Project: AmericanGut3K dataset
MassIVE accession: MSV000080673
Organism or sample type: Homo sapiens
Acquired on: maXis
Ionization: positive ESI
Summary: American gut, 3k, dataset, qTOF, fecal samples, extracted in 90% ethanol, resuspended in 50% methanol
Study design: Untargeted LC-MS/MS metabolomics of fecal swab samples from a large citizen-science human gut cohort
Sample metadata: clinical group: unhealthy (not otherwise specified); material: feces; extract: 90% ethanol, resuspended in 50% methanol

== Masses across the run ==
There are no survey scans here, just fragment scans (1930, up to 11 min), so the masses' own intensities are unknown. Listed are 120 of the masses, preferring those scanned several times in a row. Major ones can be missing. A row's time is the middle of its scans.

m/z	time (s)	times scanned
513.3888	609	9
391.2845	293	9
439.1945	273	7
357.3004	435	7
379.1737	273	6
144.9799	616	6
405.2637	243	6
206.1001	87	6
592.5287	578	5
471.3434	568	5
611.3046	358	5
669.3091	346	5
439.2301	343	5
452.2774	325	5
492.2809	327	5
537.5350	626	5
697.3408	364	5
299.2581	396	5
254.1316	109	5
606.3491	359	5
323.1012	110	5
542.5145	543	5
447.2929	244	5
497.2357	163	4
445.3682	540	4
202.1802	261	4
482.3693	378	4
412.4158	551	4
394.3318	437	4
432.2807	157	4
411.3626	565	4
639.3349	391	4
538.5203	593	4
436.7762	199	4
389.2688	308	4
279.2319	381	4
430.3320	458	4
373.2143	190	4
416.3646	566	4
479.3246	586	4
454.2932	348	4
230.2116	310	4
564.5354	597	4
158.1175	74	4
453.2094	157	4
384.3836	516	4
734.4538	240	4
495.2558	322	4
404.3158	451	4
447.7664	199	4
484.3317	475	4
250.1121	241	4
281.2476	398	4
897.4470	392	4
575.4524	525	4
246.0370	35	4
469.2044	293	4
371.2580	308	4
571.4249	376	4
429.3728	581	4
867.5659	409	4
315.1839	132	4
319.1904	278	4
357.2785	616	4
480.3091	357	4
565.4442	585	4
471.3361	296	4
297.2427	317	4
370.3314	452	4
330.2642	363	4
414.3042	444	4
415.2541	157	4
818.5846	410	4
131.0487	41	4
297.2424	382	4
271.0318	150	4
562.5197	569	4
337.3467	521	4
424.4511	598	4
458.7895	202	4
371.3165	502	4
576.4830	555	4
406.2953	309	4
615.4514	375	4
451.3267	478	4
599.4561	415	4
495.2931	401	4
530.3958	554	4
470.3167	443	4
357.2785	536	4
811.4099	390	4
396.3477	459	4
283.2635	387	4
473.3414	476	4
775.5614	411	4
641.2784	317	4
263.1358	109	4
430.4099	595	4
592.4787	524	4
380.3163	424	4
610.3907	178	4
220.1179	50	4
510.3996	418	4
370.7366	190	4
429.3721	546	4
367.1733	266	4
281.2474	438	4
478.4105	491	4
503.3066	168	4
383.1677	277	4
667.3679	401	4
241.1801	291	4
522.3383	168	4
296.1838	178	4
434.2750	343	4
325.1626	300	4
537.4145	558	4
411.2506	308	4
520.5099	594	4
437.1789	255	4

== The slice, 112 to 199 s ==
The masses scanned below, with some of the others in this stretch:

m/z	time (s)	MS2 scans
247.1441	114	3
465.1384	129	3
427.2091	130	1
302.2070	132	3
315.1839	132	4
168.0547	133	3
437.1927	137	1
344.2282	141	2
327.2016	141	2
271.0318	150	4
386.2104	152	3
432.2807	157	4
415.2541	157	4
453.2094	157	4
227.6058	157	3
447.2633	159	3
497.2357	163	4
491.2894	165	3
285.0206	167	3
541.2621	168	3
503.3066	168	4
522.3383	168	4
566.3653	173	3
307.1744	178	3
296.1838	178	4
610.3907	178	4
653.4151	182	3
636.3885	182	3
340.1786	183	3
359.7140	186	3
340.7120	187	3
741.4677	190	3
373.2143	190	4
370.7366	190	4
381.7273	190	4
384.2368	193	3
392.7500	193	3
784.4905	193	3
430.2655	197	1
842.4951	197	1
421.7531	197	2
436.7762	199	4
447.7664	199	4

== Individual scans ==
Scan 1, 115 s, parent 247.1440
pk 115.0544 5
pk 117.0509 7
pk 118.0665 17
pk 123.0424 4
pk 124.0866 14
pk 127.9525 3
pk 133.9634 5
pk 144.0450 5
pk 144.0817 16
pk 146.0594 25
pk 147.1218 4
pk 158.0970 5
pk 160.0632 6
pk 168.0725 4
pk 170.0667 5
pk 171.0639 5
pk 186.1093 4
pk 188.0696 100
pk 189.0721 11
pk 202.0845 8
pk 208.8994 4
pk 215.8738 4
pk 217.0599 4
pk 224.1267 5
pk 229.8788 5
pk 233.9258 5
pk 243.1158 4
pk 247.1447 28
Ion formula C14H19N2O2+; adduct and structure open.
Annotated peaks: 115.0544 C9H7+ (loss of C5H12N2O2); 144.0450 C9H6NO+ (loss of C5H13NO); 146.0594 C9H8NO+ (loss of C5H11NO); 158.0970 C11H12N+ (loss of C3H7NO2); 188.0696 C11H10NO2+ (loss of C3H9N); 247.1447 precursor

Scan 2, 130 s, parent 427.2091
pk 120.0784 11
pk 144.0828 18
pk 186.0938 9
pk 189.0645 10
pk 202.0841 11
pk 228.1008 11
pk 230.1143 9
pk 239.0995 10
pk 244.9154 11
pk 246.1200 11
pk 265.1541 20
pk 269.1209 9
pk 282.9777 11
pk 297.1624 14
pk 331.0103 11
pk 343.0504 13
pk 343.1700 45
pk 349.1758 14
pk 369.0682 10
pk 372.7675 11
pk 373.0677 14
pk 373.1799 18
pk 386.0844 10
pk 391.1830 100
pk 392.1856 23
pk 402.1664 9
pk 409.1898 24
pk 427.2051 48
Best ion formula, uncertain: C23H32NaO6+.

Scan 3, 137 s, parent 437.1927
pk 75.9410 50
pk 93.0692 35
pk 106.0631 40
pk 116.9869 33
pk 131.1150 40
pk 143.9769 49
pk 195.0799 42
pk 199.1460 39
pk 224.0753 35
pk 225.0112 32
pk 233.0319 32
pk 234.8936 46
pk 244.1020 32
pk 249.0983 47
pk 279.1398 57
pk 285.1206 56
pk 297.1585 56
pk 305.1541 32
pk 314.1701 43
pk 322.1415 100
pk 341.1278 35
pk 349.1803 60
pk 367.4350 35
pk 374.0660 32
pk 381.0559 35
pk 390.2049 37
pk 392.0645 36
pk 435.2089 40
Small ions: 93.0692 C7H9+.

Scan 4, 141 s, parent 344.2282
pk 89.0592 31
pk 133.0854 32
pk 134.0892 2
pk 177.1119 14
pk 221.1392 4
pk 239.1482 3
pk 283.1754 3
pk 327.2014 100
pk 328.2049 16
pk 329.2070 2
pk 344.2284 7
Best structure, with high confidence: heptaethylene glycol, OCCOCCOCCOCCOCCOCCOCCO (C14H30O8, [M+NH4]+). Class: Organooxygen compounds.
Structure candidates for C14H30O8 [M+NH4]+, most likely first: heptaethylene glycol, OCCOCCOCCOCCOCCOCCOCCO 97%; other 3%
Annotated peaks: 89.0592 C4H9O2+ from *CCOCCO; 133.0854 C6H13O3+ from *CCOCCOCCO; 177.1119 C8H17O4+ from *CCOCCOCCOCCO; 327.2014 C14H31O8+ (loss of NH3); 344.2284 precursor

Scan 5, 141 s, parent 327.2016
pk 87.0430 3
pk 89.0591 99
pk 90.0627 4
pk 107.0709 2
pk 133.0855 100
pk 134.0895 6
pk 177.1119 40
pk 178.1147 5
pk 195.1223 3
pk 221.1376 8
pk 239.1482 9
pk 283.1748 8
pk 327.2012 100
Appears at about the same time as scan 4, and the two masses fit one molecule, C14H30O8, as [M+NH4]+ there and [M+H]+ here. That would make the ion C14H31O8+.
Annotated peaks: 89.0591 C4H9O2+; 133.0855 C6H13O3+ (loss of C8H18O5); 177.1119 C8H17O4+ (loss of C6H14O4); 221.1376 C10H21O5+ (loss of C4H10O3); 239.1482 C10H23O6+ (loss of C4H8O2); 283.1748 C12H27O7+ (loss of C2H4O); 327.2012 precursor

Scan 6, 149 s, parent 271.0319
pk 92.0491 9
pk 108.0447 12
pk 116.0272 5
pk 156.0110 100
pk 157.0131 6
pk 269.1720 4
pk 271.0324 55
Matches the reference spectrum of sulfamethizole. Formula C9H10N4O2S2, ion [M+H]+, structure Cc1nnc(NS(=O)(=O)c2ccc(N)cc2)s1.
Annotated peaks: 92.0491 C6H6N+ from *c1ccc(N)cc1; 108.0447 C6H6NO+ (loss of C3H5N3OS2); 116.0272 C3H6N3S+ (loss of C6H5NO2S); 156.0110 C6H6NO2S+ from *S(=O)(=O)c1ccc(N)cc1; 271.0324 precursor

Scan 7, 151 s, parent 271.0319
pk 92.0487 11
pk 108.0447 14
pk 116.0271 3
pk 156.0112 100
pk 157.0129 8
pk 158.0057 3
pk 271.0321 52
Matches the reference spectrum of sulfamethizole. Formula C9H10N4O2S2, ion [M+H]+, structure Cc1nnc(NS(=O)(=O)c2ccc(N)cc2)s1.
Annotated peaks: 92.0487 C6H6N+ from *c1ccc(N)cc1; 108.0447 C6H6NO+ (loss of C3H5N3OS2); 116.0271 C3H6N3S+ (loss of C6H5NO2S); 156.0112 C6H6NO2S+ from *S(=O)(=O)c1ccc(N)cc1; 271.0321 precursor

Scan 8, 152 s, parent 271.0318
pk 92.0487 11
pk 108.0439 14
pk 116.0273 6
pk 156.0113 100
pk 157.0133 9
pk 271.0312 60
[M+H]+ of sulfamethizole (C9H10N4O2S2); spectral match. Cc1nnc(NS(=O)(=O)c2ccc(N)cc2)s1.
Annotated peaks: 92.0487 C6H6N+ from *c1ccc(N)cc1; 108.0439 C6H6NO+ (loss of C3H5N3OS2); 116.0273 C3H6N3S+ (loss of C6H5NO2S); 156.0113 C6H6NO2S+ from *S(=O)(=O)c1ccc(N)cc1; 271.0312 precursor

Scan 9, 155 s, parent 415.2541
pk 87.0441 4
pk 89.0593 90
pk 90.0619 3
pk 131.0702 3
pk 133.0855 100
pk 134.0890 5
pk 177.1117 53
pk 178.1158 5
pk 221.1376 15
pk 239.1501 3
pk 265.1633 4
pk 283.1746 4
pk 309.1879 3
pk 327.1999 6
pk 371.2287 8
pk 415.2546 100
[M+H]+, C18H38O10, OCCOCCOCCOCCOCCOCCOCCOCCOCCO, Nonaethylene glycol [level 2].
Annotated peaks: 87.0441 C4H7O2+; 89.0593 C4H9O2+ from *CCOCCO; 131.0702 C6H11O3+; 133.0855 C6H13O3+ from *CCOCCOCCO; 177.1117 C8H17O4+ from *CCOCCOCCOCCO; 221.1376 C10H21O5+ from *CCOCCOCCOCCOCCO; 265.1633 C12H25O6+ from *CCOCCOCCOCCOCCOCCO; 283.1746 C12H27O7+ from *OCCOCCOCCOCCOCCOCCO; 327.1999 C14H31O8+ from *OCCOCCOCCOCCOCCOCCOCCO; 415.2546 precursor

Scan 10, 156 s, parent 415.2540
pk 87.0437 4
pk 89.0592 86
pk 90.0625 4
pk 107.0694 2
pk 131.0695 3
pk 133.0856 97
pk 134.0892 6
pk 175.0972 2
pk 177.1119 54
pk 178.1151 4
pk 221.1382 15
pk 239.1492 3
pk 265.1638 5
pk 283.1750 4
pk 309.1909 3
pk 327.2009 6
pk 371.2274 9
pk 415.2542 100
[M+H]+, C18H38O10, OCCOCCOCCOCCOCCOCCOCCOCCOCCO, Nonaethylene glycol [level 2].
Annotated peaks: 87.0437 C4H7O2+; 89.0592 C4H9O2+ from *CCOCCO; 107.0694 C4H11O3+ from *OCCOCCO; 131.0695 C6H11O3+; 133.0856 C6H13O3+ from *CCOCCOCCO; 177.1119 C8H17O4+ from *CCOCCOCCOCCO; 221.1382 C10H21O5+ from *CCOCCOCCOCCOCCO; 239.1492 C10H23O6+ from *OCCOCCOCCOCCOCCO; 265.1638 C12H25O6+ from *CCOCCOCCOCCOCCOCCO; 283.1750 C12H27O7+ from *OCCOCCOCCOCCOCCOCCO; 309.1909 C14H29O7+ from *CCOCCOCCOCCOCCOCCOCCO; 327.2009 C14H31O8+ from *OCCOCCOCCOCCOCCOCCOCCO; 371.2274 C16H35O9+ (loss of C2H4O); 415.2542 precursor

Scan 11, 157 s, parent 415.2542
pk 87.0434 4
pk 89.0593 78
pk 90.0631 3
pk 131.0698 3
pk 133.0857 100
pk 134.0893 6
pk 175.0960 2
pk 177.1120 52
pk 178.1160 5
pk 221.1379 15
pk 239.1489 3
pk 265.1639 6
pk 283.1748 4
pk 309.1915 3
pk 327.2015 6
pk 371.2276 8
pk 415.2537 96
[M+H]+ of Nonaethylene glycol (C18H38O10); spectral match. O(CCO)CCOCCOCCOCCOCCOCCOCCOCCO.
Annotated peaks: 87.0434 C4H7O2+; 89.0593 C4H9O2+ from *CCOCCO; 131.0698 C6H11O3+; 133.0857 C6H13O3+ from *CCOCCOCCO; 175.0960 C8H15O4+; 177.1120 C8H17O4+ from *CCOCCOCCOCCO; 221.1379 C10H21O5+ from *CCOCCOCCOCCOCCO; 239.1489 C10H23O6+ from *OCCOCCOCCOCCOCCO; 265.1639 C12H25O6+ from *CCOCCOCCOCCOCCOCCO; 283.1748 C12H27O7+ from *OCCOCCOCCOCCOCCOCCO; 309.1915 C14H29O7+ from *CCOCCOCCOCCOCCOCCOCCO; 327.2015 C14H31O8+ from *OCCOCCOCCOCCOCCOCCOCCO; 371.2276 C16H35O9+ (loss of C2H4O); 415.2537 precursor

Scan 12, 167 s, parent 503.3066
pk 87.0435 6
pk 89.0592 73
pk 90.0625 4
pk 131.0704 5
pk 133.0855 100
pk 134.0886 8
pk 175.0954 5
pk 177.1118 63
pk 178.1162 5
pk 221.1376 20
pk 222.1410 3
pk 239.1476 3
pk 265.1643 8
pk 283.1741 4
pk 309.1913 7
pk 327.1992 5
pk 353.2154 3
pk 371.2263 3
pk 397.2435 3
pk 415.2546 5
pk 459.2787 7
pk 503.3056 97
Putatively undecaethylene glycol (C22H46O12, [M+H]+): OCCOCCOCCOCCOCCOCCOCCOCCOCCOCCOCCO.
Annotated peaks: 87.0435 C4H7O2+; 89.0592 C4H9O2+ from *CCOCCO; 131.0704 C6H11O3+; 133.0855 C6H13O3+ from *CCOCCOCCO; 175.0954 C8H15O4+; 177.1118 C8H17O4+ from *CCOCCOCCOCCO; 221.1376 C10H21O5+ from *CCOCCOCCOCCOCCO; 239.1476 C10H23O6+ from *OCCOCCOCCOCCOCCO; 265.1643 C12H25O6+ from *CCOCCOCCOCCOCCOCCO; 283.1741 C12H27O7+ from *OCCOCCOCCOCCOCCOCCO; 503.3056 precursor

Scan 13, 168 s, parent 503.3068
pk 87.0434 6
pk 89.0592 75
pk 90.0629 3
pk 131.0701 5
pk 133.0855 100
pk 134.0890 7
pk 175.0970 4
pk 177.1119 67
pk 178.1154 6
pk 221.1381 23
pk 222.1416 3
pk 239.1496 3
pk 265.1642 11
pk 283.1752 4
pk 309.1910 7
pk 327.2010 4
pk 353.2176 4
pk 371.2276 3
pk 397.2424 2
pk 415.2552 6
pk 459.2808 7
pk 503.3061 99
C22H46O12, seen as [M+H]+. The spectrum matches undecaethylene glycol, OCCOCCOCCOCCOCCOCCOCCOCCOCCOCCOCCO (MSI level 2).
Annotated peaks: 87.0434 C4H7O2+; 89.0592 C4H9O2+ from *CCOCCO; 131.0701 C6H11O3+; 133.0855 C6H13O3+ from *CCOCCOCCO; 175.0970 C8H15O4+; 177.1119 C8H17O4+ from *CCOCCOCCOCCO; 221.1381 C10H21O5+ from *CCOCCOCCOCCOCCO; 265.1642 C12H25O6+ from *CCOCCOCCOCCOCCOCCO; 283.1752 C12H27O7+ from *OCCOCCOCCOCCOCCOCCO; 327.2010 C14H31O8+ from *OCCOCCOCCOCCOCCOCCOCCO; 459.2808 C20H43O11+ (loss of C2H4O); 503.3061 precursor

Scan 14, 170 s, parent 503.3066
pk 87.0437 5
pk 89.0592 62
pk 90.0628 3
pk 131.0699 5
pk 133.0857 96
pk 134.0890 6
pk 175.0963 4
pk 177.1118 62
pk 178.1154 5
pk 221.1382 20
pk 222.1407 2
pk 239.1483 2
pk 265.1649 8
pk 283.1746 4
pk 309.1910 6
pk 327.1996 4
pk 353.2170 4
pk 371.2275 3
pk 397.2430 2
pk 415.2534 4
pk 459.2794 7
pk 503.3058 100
[M+H]+ of undecaethylene glycol (C22H46O12); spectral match. OCCOCCOCCOCCOCCOCCOCCOCCOCCOCCOCCO.
Annotated peaks: 87.0437 C4H7O2+; 89.0592 C4H9O2+ from *CCOCCO; 131.0699 C6H11O3+; 133.0857 C6H13O3+ from *CCOCCOCCO; 175.0963 C8H15O4+; 177.1118 C8H17O4+ from *CCOCCOCCOCCO; 221.1382 C10H21O5+ from *CCOCCOCCOCCOCCO; 239.1483 C10H23O6+ from *OCCOCCOCCOCCOCCO; 265.1649 C12H25O6+ from *CCOCCOCCOCCOCCOCCO; 283.1746 C12H27O7+ from *OCCOCCOCCOCCOCCOCCO; 327.1996 C14H31O8+ from *OCCOCCOCCOCCOCCOCCOCCO; 503.3058 precursor

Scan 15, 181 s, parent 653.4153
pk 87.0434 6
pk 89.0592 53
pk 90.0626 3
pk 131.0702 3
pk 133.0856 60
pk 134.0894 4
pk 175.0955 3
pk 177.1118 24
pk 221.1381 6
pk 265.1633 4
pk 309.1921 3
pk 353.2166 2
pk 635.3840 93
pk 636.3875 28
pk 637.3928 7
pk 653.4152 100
Formula C33H62N2O7S ([M+Na]+), rings plus double bonds: 4. No structure assigned.
Annotated peaks: 87.0434 C4H7O2+; 265.1633 C12H25O6+; 653.4152 precursor

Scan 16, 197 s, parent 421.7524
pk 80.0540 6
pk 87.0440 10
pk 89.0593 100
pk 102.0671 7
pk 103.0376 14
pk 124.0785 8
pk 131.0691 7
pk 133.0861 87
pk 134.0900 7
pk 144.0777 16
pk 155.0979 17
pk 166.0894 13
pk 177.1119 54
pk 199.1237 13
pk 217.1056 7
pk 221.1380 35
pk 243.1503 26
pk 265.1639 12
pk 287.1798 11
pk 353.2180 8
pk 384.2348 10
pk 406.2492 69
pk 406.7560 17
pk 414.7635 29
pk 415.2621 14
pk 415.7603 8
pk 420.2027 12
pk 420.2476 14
Small ions: 133.0861 C6H13O3+, 89.0593 C4H9O2+, 87.0440 C4H7O2+. Often a marker: 133.0861 (polyethylene glycol unit), 89.0593 (polyethylene glycol unit); isomers are possible.

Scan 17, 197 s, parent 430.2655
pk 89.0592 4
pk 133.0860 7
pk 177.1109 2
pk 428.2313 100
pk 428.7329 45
Best ion formula, uncertain: C18H40NO10+. Some main peaks are unassigned, so the spectrum may be mixed.

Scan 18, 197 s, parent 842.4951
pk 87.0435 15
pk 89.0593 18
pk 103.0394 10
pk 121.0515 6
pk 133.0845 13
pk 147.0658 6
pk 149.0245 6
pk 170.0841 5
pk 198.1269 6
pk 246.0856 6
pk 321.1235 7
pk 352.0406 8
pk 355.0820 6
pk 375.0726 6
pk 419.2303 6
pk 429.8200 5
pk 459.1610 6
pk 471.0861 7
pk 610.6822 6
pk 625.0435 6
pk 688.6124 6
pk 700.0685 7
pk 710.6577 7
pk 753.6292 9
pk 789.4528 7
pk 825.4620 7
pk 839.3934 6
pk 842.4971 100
Best ion formula, uncertain: C36H76NO20+. This ion alone may not settle the call.

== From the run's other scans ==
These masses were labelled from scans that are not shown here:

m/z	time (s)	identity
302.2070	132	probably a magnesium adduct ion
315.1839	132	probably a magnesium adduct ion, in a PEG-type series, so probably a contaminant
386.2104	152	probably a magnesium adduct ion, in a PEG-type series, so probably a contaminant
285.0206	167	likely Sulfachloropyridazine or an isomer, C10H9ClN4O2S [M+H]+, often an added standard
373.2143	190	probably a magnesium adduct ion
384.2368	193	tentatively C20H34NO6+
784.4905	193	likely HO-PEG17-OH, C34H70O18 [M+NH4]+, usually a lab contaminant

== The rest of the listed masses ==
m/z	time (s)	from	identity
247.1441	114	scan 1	C14H19N2O2+
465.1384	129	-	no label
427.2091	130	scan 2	tentatively C23H32NaO6+
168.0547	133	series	probably a PEG-type polymer or detergent, one of a series 44.026 Da apart in neutral mass
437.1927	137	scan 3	no label
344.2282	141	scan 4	heptaethylene glycol, C14H30O8 [M+NH4]+, usually a lab contaminant
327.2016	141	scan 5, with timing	probably [M+H]+ of the molecule that gives 344.2282 (heptaethylene glycol), usually a lab contaminant
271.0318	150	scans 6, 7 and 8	putatively sulfamethizole, C9H10N4O2S2 [M+H]+, often an added standard
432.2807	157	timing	probably [M+NH4]+ of the molecule that gives 415.2541 (putatively Nonaethylene glycol), usually a lab contaminant
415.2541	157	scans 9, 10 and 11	putatively Nonaethylene glycol, C18H38O10 [M+H]+, usually a lab contaminant
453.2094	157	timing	probably [M+K]+ of the molecule that gives 415.2541 (putatively Nonaethylene glycol), usually a lab contaminant
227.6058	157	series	probably a PEG-type polymer or detergent, one of a series 44.026 Da apart in neutral mass
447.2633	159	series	probably a PEG-type polymer or detergent, one of a series 44.026 Da apart in neutral mass
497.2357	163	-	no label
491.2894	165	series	probably a PEG-type polymer or detergent, one of a series 44.026 Da apart in neutral mass
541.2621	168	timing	probably [M+K]+ of the molecule that gives 503.3066 (putatively undecaethylene glycol), usually a lab contaminant
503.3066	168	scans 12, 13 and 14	putatively undecaethylene glycol, C22H46O12 [M+H]+, usually a lab contaminant
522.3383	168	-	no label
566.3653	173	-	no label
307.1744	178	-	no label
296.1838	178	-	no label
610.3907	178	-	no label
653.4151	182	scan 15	probably C33H62N2O7S [M+Na]+
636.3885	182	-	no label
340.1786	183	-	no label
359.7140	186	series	probably a PEG-type polymer or detergent, one of a series 44.026 Da apart in neutral mass
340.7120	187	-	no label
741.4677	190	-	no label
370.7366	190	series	probably a PEG-type polymer or detergent, one of a series 44.026 Da apart in neutral mass
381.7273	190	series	probably a PEG-type polymer or detergent, one of a series 44.026 Da apart in neutral mass
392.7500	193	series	probably a PEG-type polymer or detergent, one of a series 44.026 Da apart in neutral mass
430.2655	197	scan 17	tentatively C18H40NO10+ (the spectrum may be mixed)
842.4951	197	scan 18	tentatively C36H76NO20+
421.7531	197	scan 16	no label
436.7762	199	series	probably a PEG-type polymer or detergent, one of a series 44.026 Da apart in neutral mass
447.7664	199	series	probably a PEG-type polymer or detergent, one of a series 44.026 Da apart in neutral mass

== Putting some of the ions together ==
- At 141 s, 2 masses probably come from one molecule, heptaethylene glycol (C14H30O8), usually a lab contaminant: 344.2282 [M+NH4]+ and 327.2016 [M+H]+.
- At 157 s, 3 masses probably come from one molecule, putatively Nonaethylene glycol (C18H38O10), usually a lab contaminant: 415.2541 [M+H]+, 432.2807 [M+NH4]+ and 453.2094 [M+K]+.
- At 168 s, 2 masses probably come from one molecule, putatively undecaethylene glycol (C22H46O12), usually a lab contaminant: 503.3066 [M+H]+ and 541.2621 [M+K]+.